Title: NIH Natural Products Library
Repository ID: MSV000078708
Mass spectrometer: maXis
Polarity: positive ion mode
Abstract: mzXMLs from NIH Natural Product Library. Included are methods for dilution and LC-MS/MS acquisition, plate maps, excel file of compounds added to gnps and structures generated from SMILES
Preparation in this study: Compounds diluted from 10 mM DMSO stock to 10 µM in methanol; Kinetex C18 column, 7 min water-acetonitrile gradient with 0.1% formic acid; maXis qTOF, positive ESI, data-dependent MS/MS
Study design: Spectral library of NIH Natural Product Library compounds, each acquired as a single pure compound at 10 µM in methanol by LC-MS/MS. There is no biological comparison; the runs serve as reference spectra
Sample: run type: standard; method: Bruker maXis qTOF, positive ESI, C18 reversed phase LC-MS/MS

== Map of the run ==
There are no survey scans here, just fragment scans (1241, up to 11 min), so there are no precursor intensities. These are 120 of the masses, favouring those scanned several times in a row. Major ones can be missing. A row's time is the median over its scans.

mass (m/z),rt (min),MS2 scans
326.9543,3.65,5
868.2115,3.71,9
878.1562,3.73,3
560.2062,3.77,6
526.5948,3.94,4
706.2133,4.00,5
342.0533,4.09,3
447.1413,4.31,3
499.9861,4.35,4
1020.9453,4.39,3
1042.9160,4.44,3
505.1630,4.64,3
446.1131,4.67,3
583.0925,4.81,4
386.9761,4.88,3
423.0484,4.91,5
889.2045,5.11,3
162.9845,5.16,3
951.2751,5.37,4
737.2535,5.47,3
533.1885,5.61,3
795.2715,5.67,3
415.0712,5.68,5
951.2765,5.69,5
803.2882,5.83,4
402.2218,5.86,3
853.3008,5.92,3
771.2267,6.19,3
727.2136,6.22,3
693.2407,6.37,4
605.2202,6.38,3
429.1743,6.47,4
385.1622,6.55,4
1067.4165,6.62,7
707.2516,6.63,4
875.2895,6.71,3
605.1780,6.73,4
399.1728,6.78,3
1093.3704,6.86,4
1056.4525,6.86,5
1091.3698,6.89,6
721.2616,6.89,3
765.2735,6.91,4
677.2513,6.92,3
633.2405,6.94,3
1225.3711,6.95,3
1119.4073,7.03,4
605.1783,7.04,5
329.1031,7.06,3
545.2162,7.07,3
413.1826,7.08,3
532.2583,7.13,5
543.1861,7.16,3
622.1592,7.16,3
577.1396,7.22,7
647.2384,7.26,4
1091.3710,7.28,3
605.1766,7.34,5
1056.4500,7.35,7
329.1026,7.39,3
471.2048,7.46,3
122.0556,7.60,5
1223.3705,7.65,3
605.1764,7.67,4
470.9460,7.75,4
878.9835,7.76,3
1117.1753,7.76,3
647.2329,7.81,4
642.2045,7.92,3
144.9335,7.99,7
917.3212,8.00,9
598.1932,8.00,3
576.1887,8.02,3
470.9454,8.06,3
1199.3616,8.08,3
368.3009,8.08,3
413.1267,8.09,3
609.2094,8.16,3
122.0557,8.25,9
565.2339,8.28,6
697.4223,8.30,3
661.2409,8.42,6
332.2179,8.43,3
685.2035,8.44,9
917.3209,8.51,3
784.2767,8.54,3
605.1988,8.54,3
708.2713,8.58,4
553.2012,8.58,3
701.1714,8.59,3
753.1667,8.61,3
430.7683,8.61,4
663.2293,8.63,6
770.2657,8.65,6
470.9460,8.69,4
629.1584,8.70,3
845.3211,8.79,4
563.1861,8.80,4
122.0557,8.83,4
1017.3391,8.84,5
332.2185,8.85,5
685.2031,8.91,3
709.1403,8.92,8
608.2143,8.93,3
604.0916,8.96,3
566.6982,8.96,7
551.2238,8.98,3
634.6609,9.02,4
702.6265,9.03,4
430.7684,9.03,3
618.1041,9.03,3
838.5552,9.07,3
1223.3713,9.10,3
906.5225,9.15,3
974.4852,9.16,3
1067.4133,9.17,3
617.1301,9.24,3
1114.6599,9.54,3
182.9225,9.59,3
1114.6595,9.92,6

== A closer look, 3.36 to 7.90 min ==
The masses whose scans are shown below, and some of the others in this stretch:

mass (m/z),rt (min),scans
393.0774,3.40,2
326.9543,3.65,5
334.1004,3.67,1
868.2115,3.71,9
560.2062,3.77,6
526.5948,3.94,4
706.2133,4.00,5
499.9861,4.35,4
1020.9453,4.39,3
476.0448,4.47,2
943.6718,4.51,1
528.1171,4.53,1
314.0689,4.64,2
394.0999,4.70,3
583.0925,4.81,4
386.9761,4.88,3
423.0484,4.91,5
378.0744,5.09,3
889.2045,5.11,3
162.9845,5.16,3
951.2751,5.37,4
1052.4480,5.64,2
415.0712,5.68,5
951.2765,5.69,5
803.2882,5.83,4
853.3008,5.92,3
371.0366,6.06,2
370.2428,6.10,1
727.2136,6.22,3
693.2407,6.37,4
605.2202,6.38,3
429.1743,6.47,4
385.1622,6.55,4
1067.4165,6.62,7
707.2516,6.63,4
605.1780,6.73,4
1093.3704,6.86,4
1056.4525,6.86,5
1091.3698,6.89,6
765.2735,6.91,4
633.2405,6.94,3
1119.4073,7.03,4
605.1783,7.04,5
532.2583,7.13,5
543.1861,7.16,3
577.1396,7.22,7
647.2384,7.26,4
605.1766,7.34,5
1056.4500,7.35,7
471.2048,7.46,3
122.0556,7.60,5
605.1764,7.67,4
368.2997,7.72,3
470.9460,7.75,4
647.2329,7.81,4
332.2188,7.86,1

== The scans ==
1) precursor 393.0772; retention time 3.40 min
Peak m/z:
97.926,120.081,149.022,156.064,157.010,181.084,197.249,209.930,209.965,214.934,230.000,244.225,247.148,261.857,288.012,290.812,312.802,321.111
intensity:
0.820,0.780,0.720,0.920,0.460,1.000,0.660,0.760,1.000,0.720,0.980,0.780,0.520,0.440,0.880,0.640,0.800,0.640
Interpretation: Ion formula probably C20H14ClN4O3+. A better scan would help confirm this.

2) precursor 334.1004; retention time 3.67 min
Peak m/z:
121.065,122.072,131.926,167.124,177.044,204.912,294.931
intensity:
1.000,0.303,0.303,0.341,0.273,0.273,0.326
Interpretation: Ion formula probably C18H17NNaO4+. This ion alone may not settle the call. Estimated probability 0.68.

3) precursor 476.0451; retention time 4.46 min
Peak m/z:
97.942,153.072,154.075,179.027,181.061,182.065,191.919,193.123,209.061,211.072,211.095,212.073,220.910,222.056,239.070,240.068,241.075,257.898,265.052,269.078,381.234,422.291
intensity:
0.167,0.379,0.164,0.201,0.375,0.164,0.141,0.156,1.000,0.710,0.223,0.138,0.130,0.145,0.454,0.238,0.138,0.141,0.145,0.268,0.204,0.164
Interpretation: Tentative formulas, best first: C12H20N3O13P2+, score 0.18.

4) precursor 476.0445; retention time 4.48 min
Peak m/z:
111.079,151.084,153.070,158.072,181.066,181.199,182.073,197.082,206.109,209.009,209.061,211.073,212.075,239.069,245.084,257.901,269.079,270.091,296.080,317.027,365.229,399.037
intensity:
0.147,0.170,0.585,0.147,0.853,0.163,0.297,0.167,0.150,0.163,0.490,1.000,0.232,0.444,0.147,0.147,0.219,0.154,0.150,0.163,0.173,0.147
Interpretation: Tentative formulas, best first: C20H14NO13+, score 0.16.

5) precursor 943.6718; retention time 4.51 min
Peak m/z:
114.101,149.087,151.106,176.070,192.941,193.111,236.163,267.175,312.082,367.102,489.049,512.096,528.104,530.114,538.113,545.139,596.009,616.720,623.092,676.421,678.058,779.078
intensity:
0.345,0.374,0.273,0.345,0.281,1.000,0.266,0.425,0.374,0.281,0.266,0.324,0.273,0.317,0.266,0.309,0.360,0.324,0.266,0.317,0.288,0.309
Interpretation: By mass alone: 151.106 C5H15N2O3+, 114.101 C5H12N3+.

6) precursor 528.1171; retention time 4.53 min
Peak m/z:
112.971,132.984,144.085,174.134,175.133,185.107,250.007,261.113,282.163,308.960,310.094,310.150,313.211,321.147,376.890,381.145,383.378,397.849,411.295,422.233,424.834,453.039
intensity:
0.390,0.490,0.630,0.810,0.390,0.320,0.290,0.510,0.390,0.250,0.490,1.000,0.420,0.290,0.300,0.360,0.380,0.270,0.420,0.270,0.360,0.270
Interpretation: Unknown.

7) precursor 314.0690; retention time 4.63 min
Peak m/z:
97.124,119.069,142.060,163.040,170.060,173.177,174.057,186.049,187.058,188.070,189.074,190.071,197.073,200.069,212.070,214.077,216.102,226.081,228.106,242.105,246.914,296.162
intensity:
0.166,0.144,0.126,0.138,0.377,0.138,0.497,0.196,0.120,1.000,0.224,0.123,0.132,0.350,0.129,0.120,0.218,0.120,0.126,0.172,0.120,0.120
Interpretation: By mass alone: 142.060 C5H8N3O2+, 119.069 C5H11O3+.

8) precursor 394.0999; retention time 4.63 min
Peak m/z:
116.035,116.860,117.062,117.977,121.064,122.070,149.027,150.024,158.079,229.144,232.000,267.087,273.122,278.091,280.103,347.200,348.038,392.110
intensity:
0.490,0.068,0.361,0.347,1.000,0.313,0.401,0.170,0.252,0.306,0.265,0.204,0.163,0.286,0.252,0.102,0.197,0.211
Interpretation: Tentative formulas, best first: C15H19F3N3O4S+, score 0.46.

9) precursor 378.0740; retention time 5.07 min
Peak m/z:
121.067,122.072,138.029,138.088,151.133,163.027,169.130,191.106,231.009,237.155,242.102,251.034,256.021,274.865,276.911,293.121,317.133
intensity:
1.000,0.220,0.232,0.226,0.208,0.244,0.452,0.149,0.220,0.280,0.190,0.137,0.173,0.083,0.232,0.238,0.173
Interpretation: No confident match or formula.

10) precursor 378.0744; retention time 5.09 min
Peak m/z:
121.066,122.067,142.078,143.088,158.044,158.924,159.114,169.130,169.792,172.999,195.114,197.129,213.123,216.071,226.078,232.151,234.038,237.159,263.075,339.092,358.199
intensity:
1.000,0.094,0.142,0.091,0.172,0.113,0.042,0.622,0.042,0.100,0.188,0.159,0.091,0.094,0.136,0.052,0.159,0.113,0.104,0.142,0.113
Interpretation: No confident match or formula.

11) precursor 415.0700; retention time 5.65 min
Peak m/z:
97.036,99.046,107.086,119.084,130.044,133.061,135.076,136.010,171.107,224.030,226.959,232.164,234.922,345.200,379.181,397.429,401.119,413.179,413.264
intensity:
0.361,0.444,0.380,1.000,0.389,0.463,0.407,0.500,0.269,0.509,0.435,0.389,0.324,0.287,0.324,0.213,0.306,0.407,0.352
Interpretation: Ion formula probably C23H21Cl2OS+. A better scan would help confirm this. Some main peaks are unassigned, so the spectrum may be mixed.

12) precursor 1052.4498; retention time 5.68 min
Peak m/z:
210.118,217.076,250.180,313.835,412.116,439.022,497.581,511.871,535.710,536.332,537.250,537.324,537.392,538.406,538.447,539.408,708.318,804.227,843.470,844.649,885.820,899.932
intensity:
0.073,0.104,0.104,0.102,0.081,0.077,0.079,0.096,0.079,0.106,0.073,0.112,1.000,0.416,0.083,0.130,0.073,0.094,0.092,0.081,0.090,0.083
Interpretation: Ion formula probably C64H63N5NaO8+. This ion alone may not settle the call. Some main peaks are unassigned, so the spectrum may be mixed.

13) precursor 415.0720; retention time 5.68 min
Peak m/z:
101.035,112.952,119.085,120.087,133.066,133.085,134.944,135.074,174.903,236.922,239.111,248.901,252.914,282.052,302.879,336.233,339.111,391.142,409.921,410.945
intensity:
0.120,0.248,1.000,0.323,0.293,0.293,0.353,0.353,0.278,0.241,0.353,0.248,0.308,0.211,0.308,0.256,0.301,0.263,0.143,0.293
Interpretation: Ion formula probably C23H21Cl2OS+. A better scan would help confirm this. Some main peaks are unassigned, so the spectrum may be mixed.

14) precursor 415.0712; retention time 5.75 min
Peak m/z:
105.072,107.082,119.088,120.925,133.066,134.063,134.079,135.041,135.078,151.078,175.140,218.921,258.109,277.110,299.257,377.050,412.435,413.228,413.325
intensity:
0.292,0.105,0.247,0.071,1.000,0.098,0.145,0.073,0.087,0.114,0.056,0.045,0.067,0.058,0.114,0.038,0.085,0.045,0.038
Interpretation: Tentatively Cc1ccc(C(=O)CC(Sc2ccc(Cl)cc2)c2ccc(Cl)cc2)cc1C (C23H20Cl2OS, [M+H]+). A better scan would help confirm this. Estimated probability 0.50.
Peaks: 105.072 C5H13S+; 133.066 C9H9O+
Possible structures for C23H20Cl2OS [M+H]+ (probability): 50% Cc1ccc(C(=O)CC(Sc2ccc(Cl)cc2)c2ccc(Cl)cc2)cc1C; 50% other

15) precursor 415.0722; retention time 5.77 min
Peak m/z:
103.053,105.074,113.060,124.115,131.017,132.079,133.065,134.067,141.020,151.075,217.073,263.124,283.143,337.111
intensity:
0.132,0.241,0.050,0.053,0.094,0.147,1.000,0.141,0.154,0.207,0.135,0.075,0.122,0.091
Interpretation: Tentatively Cc1ccc(C(=O)CC(Sc2ccc(Cl)cc2)c2ccc(Cl)cc2)cc1C (C23H20Cl2OS, [M+H]+). A better scan would help confirm this. Estimated probability 0.50.
Peaks: 103.053 C8H7+; 105.074 C5H13S+; 133.065 C9H9O+
Possible structures for C23H20Cl2OS [M+H]+ (probability): 50% Cc1ccc(C(=O)CC(Sc2ccc(Cl)cc2)c2ccc(Cl)cc2)cc1C; 50% other

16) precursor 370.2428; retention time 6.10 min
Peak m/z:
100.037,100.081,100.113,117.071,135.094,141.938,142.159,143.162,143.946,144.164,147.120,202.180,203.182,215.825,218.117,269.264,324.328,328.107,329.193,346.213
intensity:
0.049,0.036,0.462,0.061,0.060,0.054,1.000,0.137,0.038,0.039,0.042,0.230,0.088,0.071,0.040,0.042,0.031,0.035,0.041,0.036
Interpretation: By mass alone: 142.159 C9H20N+, 100.113 C6H14N+.

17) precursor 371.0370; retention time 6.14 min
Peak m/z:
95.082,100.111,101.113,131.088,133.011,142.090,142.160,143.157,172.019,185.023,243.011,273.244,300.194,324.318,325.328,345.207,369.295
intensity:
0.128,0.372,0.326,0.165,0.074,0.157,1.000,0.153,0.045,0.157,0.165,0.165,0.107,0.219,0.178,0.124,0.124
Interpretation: By mass alone: 142.160 C9H20N+, 100.111 C6H14N+.

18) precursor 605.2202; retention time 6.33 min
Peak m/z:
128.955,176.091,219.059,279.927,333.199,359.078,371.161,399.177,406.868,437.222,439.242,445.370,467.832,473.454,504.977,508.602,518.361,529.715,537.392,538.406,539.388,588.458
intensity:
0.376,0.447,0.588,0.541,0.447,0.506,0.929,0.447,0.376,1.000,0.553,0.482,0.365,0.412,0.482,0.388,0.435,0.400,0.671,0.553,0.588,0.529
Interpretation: Ion formula probably C28H38NaO13+.

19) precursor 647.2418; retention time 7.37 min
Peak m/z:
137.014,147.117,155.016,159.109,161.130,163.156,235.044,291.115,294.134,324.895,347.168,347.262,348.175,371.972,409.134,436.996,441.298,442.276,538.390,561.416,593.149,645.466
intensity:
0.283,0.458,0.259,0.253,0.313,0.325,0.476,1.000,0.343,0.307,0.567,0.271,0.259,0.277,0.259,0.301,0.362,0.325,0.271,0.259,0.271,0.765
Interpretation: By mass alone: 163.156 C6H19N4O+.

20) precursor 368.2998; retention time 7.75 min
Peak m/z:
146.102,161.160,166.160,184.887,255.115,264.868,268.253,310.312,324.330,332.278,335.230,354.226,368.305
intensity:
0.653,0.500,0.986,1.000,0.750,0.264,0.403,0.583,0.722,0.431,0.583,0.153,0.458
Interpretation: Losses from the precursor: 2 H2O to 332.278. By mass alone: 166.160 C11H20N+.

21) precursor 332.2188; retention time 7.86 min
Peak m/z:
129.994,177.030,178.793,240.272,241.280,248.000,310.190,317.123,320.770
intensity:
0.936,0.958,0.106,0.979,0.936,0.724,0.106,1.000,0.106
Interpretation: Ion formula probably C15H30N3O5+. Some main peaks are unassigned, so the spectrum may be mixed.

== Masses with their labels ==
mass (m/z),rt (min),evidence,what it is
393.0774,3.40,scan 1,tentatively C20H14ClN4O3+
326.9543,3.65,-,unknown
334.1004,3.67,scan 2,tentatively C18H17NNaO4+
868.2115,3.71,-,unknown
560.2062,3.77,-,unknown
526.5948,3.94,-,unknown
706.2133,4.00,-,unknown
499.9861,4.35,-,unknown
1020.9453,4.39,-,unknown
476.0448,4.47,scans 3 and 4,unknown
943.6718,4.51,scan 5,unknown
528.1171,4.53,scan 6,unknown
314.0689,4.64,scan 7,unknown
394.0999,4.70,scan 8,unknown
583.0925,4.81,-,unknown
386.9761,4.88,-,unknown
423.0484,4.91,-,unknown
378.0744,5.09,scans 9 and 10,unknown
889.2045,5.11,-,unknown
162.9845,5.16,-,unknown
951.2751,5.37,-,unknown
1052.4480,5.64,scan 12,tentatively C64H63N5NaO8+ (the spectrum may be mixed)
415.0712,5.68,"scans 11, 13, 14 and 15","tentatively Cc1ccc(C(=O)CC(Sc2ccc(Cl)cc2)c2ccc(Cl)cc2)cc1C, C23H20Cl2OS [M+H]+"
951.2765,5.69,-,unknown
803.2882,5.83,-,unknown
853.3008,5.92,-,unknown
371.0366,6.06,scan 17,unknown
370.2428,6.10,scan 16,unknown
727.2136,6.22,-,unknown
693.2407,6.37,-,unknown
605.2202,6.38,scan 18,tentatively C28H38NaO13+
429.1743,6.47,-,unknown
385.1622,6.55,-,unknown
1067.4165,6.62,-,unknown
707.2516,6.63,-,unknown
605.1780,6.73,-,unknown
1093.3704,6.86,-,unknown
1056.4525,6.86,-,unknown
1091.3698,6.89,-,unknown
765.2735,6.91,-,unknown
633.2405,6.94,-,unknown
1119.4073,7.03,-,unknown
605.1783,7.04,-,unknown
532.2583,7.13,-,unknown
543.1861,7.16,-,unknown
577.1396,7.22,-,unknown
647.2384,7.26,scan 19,unknown
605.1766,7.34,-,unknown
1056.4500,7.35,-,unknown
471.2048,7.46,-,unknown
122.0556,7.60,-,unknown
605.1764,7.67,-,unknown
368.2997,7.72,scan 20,unknown
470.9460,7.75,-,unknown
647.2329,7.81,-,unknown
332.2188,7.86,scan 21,tentatively C15H30N3O5+ (the spectrum may be mixed)